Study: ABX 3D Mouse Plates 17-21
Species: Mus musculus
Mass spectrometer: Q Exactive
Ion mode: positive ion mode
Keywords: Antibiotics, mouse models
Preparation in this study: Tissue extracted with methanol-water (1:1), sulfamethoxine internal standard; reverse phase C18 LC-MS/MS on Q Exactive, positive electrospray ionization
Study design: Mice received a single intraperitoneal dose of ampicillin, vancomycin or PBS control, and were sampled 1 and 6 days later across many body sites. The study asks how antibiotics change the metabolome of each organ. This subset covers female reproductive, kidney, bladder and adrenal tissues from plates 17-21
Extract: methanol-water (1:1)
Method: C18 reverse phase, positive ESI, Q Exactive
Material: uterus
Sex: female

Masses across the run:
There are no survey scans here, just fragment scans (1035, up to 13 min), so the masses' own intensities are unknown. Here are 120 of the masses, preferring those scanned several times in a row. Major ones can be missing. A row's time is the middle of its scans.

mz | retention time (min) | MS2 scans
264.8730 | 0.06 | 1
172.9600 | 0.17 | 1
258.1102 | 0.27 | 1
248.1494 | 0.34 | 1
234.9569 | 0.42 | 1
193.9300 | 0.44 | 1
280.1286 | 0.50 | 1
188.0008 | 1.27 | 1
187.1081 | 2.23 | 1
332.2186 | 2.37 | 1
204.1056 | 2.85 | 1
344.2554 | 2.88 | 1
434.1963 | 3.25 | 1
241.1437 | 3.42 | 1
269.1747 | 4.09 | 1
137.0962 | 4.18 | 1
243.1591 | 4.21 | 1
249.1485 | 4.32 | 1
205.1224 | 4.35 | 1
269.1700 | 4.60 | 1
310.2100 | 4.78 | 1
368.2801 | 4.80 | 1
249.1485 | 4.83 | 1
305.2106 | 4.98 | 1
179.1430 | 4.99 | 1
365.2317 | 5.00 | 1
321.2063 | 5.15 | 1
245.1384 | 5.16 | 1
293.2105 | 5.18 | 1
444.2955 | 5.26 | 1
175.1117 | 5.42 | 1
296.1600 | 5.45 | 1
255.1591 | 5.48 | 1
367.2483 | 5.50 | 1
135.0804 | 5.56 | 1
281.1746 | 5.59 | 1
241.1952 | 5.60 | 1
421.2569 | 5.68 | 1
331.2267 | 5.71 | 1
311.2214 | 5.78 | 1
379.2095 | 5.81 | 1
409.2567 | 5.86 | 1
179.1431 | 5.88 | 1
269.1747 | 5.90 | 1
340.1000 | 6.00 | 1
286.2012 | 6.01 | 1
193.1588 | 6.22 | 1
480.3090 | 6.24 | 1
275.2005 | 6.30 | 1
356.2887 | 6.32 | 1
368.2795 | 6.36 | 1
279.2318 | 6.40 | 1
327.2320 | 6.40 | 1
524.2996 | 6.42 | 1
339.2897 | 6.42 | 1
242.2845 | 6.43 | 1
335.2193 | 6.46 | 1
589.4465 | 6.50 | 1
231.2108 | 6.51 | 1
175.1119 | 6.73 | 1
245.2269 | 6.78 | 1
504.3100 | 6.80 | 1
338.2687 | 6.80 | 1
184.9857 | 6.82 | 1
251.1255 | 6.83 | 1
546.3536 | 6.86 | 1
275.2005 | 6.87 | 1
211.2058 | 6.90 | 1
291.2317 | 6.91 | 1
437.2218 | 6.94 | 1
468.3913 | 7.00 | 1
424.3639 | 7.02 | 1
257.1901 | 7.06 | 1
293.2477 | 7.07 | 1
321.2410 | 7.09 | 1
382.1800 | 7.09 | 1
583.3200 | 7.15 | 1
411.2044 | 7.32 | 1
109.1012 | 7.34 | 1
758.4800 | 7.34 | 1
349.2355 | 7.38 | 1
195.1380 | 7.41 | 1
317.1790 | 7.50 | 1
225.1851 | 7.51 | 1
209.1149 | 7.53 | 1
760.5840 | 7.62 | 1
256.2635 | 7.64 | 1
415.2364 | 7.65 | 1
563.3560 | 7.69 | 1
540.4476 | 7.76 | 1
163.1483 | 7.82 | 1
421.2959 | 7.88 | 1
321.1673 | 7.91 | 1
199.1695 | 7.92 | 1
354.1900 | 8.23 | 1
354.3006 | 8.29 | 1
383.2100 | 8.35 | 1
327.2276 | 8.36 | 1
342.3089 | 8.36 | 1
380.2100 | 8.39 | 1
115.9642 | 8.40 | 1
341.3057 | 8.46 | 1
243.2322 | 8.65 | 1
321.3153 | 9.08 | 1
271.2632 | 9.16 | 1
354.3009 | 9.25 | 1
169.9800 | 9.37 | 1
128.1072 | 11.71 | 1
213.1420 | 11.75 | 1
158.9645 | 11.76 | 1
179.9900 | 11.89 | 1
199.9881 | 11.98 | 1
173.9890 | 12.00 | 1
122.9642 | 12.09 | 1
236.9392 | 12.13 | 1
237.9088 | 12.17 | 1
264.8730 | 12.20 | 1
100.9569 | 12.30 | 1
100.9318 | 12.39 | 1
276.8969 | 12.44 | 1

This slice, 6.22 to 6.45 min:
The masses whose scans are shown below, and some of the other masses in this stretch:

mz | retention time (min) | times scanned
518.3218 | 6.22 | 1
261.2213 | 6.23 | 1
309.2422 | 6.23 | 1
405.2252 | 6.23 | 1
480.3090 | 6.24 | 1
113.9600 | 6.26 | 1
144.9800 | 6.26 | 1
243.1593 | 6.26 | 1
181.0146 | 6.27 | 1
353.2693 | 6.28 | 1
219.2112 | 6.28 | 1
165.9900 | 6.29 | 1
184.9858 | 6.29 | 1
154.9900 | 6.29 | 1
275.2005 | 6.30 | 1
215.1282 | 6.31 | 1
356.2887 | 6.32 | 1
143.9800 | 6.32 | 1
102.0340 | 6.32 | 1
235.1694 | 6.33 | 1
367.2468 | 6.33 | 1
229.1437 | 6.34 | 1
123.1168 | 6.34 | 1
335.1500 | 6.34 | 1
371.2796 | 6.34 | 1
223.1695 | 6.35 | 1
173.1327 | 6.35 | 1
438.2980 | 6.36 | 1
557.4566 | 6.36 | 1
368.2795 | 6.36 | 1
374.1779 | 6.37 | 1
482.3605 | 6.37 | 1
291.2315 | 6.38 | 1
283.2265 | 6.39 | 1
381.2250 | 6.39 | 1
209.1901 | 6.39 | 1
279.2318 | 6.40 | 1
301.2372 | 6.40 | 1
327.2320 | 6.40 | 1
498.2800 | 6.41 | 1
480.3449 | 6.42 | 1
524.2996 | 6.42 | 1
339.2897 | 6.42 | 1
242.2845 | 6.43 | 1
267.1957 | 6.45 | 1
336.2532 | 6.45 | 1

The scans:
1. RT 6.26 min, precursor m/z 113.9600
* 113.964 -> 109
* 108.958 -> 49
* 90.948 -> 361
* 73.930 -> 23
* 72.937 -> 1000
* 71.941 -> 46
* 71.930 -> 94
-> Reads as inorganic or metal-containing ion.

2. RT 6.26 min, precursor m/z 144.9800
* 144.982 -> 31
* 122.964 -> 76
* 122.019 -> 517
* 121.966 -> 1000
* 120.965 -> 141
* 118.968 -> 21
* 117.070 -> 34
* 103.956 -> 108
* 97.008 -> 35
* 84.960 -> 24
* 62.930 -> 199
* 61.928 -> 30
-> Reads as inorganic or metal-containing ion.

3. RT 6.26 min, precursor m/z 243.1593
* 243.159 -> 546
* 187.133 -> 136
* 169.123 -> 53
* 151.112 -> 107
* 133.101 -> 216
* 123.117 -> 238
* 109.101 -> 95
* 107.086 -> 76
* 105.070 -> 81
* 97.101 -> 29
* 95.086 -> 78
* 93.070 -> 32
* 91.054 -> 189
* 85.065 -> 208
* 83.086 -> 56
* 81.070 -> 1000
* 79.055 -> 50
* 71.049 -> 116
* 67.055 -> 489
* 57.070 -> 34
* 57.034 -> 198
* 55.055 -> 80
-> The ion is C13H23O4+.
Ranked candidates for C13H22O4 [M+H]+: O=C(CCCCCCCC1CO1)OCC1CO1 (in silico) 0.08 | not listed 0.92
Annotated peaks: 55.055 = C4H7+ | 57.034 = C3H5O+ | 67.055 = C5H7+ | 71.049 = C4H7O+ | 79.055 = C6H7+ | 81.070 = C6H9+ | 83.086 = C6H11+ | 85.065 = C5H9O+ | 91.054 = C7H7+ | 95.086 = C7H11+ | 105.070 = C8H9+ | 107.086 = C8H11+ | 109.101 = C8H13+ | 123.117 = C9H15+ | 133.101 = C10H13+ | 151.112 = C10H15O+ | 169.123 = C10H17O2+ | 187.133 = C10H19O3+ | 243.159 = C13H23O4+ precursor

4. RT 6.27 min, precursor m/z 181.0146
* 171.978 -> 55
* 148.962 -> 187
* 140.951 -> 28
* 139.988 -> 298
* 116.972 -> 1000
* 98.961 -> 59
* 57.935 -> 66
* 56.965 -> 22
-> Reads as inorganic or metal-containing ion.

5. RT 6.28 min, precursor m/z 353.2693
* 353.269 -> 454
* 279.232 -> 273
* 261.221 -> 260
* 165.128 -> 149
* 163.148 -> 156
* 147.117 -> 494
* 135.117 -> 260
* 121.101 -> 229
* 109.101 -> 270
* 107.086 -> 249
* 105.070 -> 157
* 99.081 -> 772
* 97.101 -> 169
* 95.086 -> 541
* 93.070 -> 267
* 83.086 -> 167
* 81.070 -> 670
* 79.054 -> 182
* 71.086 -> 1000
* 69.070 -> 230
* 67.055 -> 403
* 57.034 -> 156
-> The ion is C21H37O4+.
Annotated peaks: 57.034 = C3H5O+ | 67.055 = C5H7+ | 69.070 = C5H9+ | 71.086 = C5H11+ | 79.054 = C6H7+ | 81.070 = C6H9+ | 83.086 = C6H11+ | 93.070 = C7H9+ | 95.086 = C7H11+ | 97.101 = C7H13+ | 99.081 = C6H11O+ | 105.070 = C8H9+ | 107.086 = C8H11+ | 109.101 = C8H13+ | 121.101 = C9H13+ | 135.117 = C10H15+ | 147.117 = C11H15+ | 163.148 = C12H19+ | 165.128 = C11H17O+ | 261.221 = C18H29O+ | 279.232 = C18H31O2+ | 353.269 = C21H37O4+ precursor

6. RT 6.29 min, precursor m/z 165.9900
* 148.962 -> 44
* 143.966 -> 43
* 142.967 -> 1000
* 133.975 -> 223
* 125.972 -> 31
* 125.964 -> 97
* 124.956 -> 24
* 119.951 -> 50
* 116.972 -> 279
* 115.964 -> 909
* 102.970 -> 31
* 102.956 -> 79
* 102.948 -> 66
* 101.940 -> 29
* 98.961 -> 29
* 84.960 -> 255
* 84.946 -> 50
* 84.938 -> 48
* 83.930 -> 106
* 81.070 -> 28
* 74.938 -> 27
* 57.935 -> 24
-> Reads as inorganic or metal-containing ion.

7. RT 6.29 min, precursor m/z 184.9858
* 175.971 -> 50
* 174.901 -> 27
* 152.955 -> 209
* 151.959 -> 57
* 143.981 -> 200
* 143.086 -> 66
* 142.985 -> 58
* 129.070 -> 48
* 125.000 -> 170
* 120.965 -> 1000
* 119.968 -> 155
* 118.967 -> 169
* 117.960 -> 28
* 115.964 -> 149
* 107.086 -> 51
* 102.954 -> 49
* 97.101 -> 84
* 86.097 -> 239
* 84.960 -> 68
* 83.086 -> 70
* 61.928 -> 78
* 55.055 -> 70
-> Reads as inorganic or metal-containing ion.

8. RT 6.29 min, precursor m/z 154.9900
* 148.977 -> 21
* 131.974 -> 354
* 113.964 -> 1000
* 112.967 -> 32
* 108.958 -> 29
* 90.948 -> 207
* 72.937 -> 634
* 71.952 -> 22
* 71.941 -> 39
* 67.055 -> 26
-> Reads as inorganic or metal-containing ion.

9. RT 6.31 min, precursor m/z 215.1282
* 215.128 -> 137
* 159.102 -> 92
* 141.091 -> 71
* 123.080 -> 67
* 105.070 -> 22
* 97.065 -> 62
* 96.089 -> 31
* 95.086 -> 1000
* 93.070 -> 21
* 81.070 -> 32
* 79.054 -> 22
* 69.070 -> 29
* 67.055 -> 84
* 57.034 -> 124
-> Ion C11H19O4+, likely [M+H]+ of C11H18O4; structure open.
Annotated peaks: 57.034 = C3H5O+ | 67.055 = C5H7+ | 95.086 = C7H11+ | 97.065 = C6H9O+ | 123.080 = C8H11O+ | 141.091 = C8H13O2+ | 159.102 = C8H15O3+ | 215.128 = C11H19O4+ precursor

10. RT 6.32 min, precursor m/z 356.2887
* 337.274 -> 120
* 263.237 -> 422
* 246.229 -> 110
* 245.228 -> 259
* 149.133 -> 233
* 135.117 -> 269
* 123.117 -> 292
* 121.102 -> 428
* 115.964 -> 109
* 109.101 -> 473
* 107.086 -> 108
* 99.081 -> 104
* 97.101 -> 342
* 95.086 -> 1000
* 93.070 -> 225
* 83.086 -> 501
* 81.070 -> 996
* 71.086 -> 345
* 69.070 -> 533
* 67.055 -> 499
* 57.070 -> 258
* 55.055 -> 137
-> Fragments with one fitting formula: 149.133 C11H17+, 135.117 C10H15+, 123.117 C9H15+, 121.102 C9H13+, 109.101 C8H13+, 107.086 C8H11+, 99.081 C6H11O+, 97.101 C7H13+, 95.086 C7H11+, 93.070 C7H9+, 83.086 C6H11+, 81.070 C6H9+, 71.086 C5H11+, 69.070 C5H9+, 67.055 C5H7+, 57.070 C4H9+, 55.055 C4H7+.

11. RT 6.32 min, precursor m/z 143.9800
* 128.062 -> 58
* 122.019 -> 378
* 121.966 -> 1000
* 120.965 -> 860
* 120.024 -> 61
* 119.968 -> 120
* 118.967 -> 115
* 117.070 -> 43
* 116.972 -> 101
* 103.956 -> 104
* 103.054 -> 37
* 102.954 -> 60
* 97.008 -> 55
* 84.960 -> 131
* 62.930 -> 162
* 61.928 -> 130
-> Reads as inorganic or metal-containing ion.

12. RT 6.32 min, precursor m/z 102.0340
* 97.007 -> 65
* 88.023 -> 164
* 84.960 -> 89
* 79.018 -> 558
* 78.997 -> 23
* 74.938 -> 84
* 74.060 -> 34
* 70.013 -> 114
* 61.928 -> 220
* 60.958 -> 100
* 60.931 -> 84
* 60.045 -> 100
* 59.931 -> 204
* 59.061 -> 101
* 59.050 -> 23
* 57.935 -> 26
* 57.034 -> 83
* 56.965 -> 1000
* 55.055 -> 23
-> Unassigned.

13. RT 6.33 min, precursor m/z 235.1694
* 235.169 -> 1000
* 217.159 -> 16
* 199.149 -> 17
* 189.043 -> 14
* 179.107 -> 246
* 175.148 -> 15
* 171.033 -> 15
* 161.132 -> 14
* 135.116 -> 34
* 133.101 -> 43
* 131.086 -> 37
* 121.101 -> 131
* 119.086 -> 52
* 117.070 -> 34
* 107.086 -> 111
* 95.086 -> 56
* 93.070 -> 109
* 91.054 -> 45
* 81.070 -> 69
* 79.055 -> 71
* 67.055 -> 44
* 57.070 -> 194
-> Ion C15H23O2+, likely [M+H]+ of C15H22O2; structure open.
Ranked candidates for C15H22O2 [M+H]+: 3,5-Ditert-butyl-4-hydroxybenzaldehyde, CC(C)(C)c1cc(C=O)cc(C(C)(C)C)c1O 0.30 | 3,5-Di-tert-butylbenzoic acid, CC(C)(C)c1cc(C(=O)O)cc(C(C)(C)C)c1 0.06 | 3,5-Di-tert-butylsalicylaldehyde, CC(C)(C)c1cc(C=O)c(O)c(C(C)(C)C)c1 0.06 | not listed 0.58
Annotated peaks: 57.070 = C4H9+ | 67.055 = C5H7+ | 79.055 = C6H7+ | 81.070 = C6H9+ | 91.054 = C7H7+ | 93.070 = C7H9+ | 95.086 = C7H11+ | 107.086 = C8H11+ | 117.070 = C9H9+ | 119.086 = C9H11+ | 121.101 = C9H13+ | 131.086 = C10H11+ | 133.101 = C10H13+ | 135.116 = C10H15+ | 161.132 = C12H17+ | 175.148 = C13H19+ | 179.107 = C11H15O2+ | 199.149 = C15H19+ | 217.159 = C15H21O+ | 235.169 = C15H23O2+ precursor

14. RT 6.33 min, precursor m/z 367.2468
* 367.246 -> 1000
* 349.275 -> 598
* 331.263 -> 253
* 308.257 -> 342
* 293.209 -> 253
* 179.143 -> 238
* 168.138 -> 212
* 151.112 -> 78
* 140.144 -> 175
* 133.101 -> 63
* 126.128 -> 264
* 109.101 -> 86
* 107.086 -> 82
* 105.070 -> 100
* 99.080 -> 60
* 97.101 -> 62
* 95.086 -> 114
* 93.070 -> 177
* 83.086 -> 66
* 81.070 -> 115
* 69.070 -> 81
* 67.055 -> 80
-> Fragments with one fitting formula: 168.138 C10H18NO+, 151.112 C10H15O+, 140.144 C9H18N+, 126.128 C8H16N+, 109.101 C8H13+, 107.086 C8H11+, 105.070 C8H9+, 99.080 C6H11O+, 97.101 C7H13+, 95.086 C7H11+, 93.070 C7H9+, 83.086 C6H11+, 81.070 C6H9+, 69.070 C5H9+, 67.055 C5H7+.

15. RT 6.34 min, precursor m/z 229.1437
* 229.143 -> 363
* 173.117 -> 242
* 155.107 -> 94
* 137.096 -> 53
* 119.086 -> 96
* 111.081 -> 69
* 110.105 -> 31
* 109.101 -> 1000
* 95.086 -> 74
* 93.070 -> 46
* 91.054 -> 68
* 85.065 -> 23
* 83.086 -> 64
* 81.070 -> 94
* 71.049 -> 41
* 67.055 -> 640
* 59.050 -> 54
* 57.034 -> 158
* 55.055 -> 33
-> Ion C12H21O4+, likely [M+H]+ of C12H20O4; structure open.
Annotated peaks: 57.034 = C3H5O+ | 59.050 = C3H7O+ | 67.055 = C5H7+ | 71.049 = C4H7O+ | 81.070 = C6H9+ | 83.086 = C6H11+ | 91.054 = C7H7+ | 93.070 = C7H9+ | 95.086 = C7H11+ | 109.101 = C8H13+ | 111.081 = C7H11O+ | 119.086 = C9H11+ | 137.096 = C9H13O+ | 155.107 = C9H15O2+ | 173.117 = C9H17O3+ | 229.143 = C12H21O4+ precursor

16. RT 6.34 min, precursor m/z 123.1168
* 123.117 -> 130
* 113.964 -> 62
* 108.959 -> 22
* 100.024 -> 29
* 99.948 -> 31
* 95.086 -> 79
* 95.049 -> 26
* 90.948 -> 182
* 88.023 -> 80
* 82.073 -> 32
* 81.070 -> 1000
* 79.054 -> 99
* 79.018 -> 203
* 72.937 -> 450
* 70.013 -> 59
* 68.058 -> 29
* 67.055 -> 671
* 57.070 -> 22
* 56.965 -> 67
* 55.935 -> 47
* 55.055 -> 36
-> The ion is C9H15+. Possibly formed in the source.
Annotated peaks: 67.055 = C5H7+ | 79.054 = C6H7+ | 81.070 = C6H9+ | 95.086 = C7H11+ | 123.117 = C9H15+ precursor

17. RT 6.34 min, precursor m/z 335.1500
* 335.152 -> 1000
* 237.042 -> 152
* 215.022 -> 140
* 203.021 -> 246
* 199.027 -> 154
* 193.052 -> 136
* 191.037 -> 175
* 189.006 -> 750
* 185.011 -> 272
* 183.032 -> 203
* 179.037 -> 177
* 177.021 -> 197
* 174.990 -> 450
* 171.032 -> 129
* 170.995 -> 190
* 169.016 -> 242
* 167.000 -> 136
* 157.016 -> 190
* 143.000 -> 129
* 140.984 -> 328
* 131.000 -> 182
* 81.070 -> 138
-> Reads as nickel adduct ion (NiC16H27N3O+).

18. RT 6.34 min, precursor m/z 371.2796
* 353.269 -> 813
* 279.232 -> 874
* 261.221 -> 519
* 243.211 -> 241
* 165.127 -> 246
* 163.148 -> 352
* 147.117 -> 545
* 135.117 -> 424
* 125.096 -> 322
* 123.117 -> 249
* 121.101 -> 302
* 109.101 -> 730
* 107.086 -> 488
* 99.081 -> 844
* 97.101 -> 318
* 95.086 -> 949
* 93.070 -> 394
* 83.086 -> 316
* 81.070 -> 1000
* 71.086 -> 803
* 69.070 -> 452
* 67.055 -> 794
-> Ion C21H39O5+, likely [M+H]+ of C21H38O5; structure open.
Annotated peaks: 67.055 = C5H7+ | 69.070 = C5H9+ | 71.086 = C5H11+ | 81.070 = C6H9+ | 83.086 = C6H11+ | 93.070 = C7H9+ | 95.086 = C7H11+ | 97.101 = C7H13+ | 99.081 = C6H11O+ | 107.086 = C8H11+ | 109.101 = C8H13+ | 121.101 = C9H13+ | 123.117 = C9H15+ | 125.096 = C8H13O+ | 135.117 = C10H15+ | 147.117 = C11H15+ | 163.148 = C12H19+ | 165.127 = C11H17O+ | 243.211 = C18H27+ | 261.221 = C18H29O+ | 279.232 = C18H31O2+ | 353.269 = C21H37O4+

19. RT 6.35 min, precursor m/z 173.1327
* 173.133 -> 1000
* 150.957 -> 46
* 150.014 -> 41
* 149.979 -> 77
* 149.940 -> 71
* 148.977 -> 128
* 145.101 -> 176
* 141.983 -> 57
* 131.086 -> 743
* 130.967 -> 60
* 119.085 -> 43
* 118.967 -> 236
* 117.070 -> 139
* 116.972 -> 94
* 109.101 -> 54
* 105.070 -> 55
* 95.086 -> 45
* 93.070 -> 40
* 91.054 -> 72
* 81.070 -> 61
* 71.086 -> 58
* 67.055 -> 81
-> The ion is C13H17+. A better scan would help confirm this.
Annotated peaks: 67.055 = C5H7+ | 71.086 = C5H11+ | 81.070 = C6H9+ | 91.054 = C7H7+ | 93.070 = C7H9+ | 95.086 = C7H11+ | 105.070 = C8H9+ | 109.101 = C8H13+ | 117.070 = C9H9+ | 119.085 = C9H11+ | 131.086 = C10H11+ | 145.101 = C11H13+ | 173.133 = C13H17+ precursor

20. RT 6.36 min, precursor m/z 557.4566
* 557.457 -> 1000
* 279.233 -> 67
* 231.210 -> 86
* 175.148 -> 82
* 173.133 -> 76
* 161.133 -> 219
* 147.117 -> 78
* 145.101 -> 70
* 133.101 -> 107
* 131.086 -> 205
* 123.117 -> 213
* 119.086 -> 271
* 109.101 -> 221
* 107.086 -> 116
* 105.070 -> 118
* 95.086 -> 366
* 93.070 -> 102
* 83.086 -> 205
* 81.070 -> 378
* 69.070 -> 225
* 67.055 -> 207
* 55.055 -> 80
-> The ion is C36H61O4+.
Annotated peaks: 55.055 = C4H7+ | 67.055 = C5H7+ | 69.070 = C5H9+ | 81.070 = C6H9+ | 83.086 = C6H11+ | 93.070 = C7H9+ | 95.086 = C7H11+ | 105.070 = C8H9+ | 107.086 = C8H11+ | 109.101 = C8H13+ | 119.086 = C9H11+ | 123.117 = C9H15+ | 131.086 = C10H11+ | 133.101 = C10H13+ | 145.101 = C11H13+ | 147.117 = C11H15+ | 161.133 = C12H17+ | 173.133 = C13H17+ | 175.148 = C13H19+ | 231.210 = C17H27+ | 557.457 = C36H61O4+ precursor

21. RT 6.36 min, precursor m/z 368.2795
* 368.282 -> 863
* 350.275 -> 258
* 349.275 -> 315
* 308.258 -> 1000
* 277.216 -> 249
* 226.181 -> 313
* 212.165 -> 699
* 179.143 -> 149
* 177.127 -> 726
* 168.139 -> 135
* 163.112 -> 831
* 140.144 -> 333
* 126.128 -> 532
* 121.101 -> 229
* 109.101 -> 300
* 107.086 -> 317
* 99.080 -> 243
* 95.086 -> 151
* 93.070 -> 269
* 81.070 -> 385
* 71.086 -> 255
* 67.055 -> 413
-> The ion is C21H38NO4+.
Annotated peaks: 67.055 = C5H7+ | 71.086 = C5H11+ | 81.070 = C6H9+ | 93.070 = C7H9+ | 95.086 = C7H11+ | 99.080 = C6H11O+ | 107.086 = C8H11+ | 109.101 = C8H13+ | 121.101 = C9H13+ | 126.128 = C8H16N+ | 140.144 = C9H18N+ | 163.112 = C11H15O+ | 168.139 = C10H18NO+ | 177.127 = C12H17O+ | 179.143 = C12H19O+ | 212.165 = C12H22NO2+ | 226.181 = C13H24NO2+ | 277.216 = C18H29O2+ | 368.282 = C21H38NO4+ precursor

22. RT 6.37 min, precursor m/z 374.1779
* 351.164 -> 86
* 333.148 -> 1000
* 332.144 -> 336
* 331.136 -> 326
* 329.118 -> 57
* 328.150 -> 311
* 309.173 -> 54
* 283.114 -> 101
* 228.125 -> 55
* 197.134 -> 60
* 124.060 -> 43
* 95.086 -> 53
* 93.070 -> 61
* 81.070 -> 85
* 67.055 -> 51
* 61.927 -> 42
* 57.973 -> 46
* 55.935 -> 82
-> Reads as metal adduct ion.

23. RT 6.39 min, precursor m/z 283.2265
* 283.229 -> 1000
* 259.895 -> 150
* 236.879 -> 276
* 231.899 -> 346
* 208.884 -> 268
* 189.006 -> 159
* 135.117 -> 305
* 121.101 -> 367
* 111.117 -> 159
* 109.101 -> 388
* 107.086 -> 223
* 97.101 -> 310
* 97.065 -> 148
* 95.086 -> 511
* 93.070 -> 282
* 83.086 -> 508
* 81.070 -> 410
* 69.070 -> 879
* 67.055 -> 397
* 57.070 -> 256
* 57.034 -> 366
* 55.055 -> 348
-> A weak lead: MG 14:1, C17H32O4, [M+H-H2O]+.
Annotated peaks: 55.055 = C4H7+ | 57.034 = C3H5O+ | 57.070 = C4H9+ | 67.055 = C5H7+ | 69.070 = C5H9+ | 81.070 = C6H9+ | 83.086 = C6H11+ | 93.070 = C7H9+ | 95.086 = C7H11+ | 97.065 = C6H9O+ | 97.101 = C7H13+ | 107.086 = C8H11+ | 109.101 = C8H13+ | 111.117 = C8H15+ | 121.101 = C9H13+ | 135.117 = C10H15+ | 283.229 = C17H31O3+ precursor

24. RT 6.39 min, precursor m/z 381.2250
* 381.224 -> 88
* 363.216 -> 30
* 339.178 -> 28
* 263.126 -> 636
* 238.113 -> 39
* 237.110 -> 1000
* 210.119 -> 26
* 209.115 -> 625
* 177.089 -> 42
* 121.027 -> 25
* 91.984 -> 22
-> Best ion formula, uncertain: C19H34NaO6+. This ion alone may not settle the call.
Annotated peaks: 177.089 = C9H14NaO2+ | 209.115 = C10H18NaO3+ | 237.110 = C11H18NaO4+ | 263.126 = C13H20NaO4+ | 381.224 = C19H34NaO6+ precursor

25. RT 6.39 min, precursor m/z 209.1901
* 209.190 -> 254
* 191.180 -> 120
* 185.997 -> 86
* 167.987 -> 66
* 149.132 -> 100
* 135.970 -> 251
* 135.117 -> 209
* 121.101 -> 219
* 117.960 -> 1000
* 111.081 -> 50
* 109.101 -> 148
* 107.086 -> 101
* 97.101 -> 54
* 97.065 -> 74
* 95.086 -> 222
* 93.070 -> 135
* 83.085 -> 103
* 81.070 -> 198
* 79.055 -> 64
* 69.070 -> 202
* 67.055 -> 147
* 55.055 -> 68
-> The ion is C14H25O+.
Annotated peaks: 55.055 = C4H7+ | 67.055 = C5H7+ | 69.070 = C5H9+ | 79.055 = C6H7+ | 81.070 = C6H9+ | 83.085 = C6H11+ | 93.070 = C7H9+ | 95.086 = C7H11+ | 97.065 = C6H9O+ | 97.101 = C7H13+ | 107.086 = C8H11+ | 109.101 = C8H13+ | 111.081 = C7H11O+ | 121.101 = C9H13+ | 135.117 = C10H15+ | 149.132 = C11H17+ | 191.180 = C14H23+ | 209.190 = C14H25O+ precursor

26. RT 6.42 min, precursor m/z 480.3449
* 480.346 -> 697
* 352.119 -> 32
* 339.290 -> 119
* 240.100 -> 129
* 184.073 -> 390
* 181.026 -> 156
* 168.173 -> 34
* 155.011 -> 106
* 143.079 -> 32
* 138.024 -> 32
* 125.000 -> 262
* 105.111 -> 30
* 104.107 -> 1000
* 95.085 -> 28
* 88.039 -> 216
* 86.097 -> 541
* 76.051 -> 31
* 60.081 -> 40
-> Ion C24H51NO6P+, likely [M+H]+ of C24H50NO6P; structure open.
Annotated peaks: 60.081 = C3H10N+ | 86.097 = C5H12N+ | 88.039 = C3H6NO2+ | 104.107 = C5H14NO+ | 125.000 = C2H6O4P+ | 155.011 = C3H8O5P+ | 181.026 = C5H10O5P+ | 184.073 = C5H15NO4P+ | 240.100 = C8H19NO5P+ | 339.290 = C21H39O3+ | 480.346 = C24H51NO6P+ precursor

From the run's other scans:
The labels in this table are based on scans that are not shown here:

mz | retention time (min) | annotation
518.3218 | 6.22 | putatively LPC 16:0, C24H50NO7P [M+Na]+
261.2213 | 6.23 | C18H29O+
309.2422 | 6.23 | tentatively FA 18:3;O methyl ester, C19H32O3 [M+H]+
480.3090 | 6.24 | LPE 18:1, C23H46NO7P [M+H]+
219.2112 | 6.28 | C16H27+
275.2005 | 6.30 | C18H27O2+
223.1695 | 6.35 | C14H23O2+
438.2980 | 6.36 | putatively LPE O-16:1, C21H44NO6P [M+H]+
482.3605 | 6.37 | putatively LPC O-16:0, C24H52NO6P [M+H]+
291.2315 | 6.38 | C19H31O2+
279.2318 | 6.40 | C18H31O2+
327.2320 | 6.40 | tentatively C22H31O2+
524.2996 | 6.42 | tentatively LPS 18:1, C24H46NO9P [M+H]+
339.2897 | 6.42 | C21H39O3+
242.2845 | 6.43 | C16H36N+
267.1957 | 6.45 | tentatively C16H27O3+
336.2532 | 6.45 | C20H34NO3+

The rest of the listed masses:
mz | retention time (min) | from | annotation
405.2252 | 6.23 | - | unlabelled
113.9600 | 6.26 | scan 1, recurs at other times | probably an inorganic or metal-containing ion (perhaps background, or a peak's tail)
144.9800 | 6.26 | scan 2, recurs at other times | probably an inorganic or metal-containing ion (perhaps background, or a peak's tail)
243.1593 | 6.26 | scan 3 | C13H23O4+
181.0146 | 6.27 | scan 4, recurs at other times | probably an inorganic or metal-containing ion (perhaps background, or a peak's tail)
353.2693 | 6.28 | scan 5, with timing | probably [M+H-H2O]+ of the molecule that gives 371.2796 (C21H38O5)
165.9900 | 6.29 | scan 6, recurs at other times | probably an inorganic or metal-containing ion (perhaps background, or a peak's tail)
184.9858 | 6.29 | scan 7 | probably an inorganic or metal-containing ion
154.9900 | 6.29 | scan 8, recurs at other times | probably an inorganic or metal-containing ion (perhaps background, or a peak's tail)
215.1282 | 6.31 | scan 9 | probably C11H18O4 [M+H]+
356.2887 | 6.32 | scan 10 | unlabelled
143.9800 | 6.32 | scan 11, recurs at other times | probably an inorganic or metal-containing ion (perhaps background, or a peak's tail)
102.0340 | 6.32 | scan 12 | unlabelled
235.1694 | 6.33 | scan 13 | probably C15H22O2 [M+H]+
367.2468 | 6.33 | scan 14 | unlabelled
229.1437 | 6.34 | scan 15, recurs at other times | probably C12H20O4 [M+H]+ (perhaps background, or a peak's tail)
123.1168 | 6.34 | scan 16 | C9H15+
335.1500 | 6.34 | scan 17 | probably a nickel adduct ion
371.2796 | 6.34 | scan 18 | probably C21H38O5 [M+H]+
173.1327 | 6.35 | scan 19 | probably C13H17+
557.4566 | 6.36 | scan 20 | C36H61O4+
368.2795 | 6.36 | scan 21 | C21H38NO4+
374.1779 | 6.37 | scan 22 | probably a metal adduct ion
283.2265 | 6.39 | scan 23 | tentatively MG 14:1, C17H32O4 [M+H-H2O]+
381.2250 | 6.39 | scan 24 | tentatively C19H34NaO6+
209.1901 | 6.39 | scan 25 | C14H25O+
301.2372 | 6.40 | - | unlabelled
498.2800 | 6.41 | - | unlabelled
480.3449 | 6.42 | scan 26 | probably C24H50NO6P [M+H]+

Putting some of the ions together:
- At 6.34 min, 2 masses probably come from one molecule, C21H38O5: 371.2796 [M+H]+ and 353.2693 [M+H-H2O]+.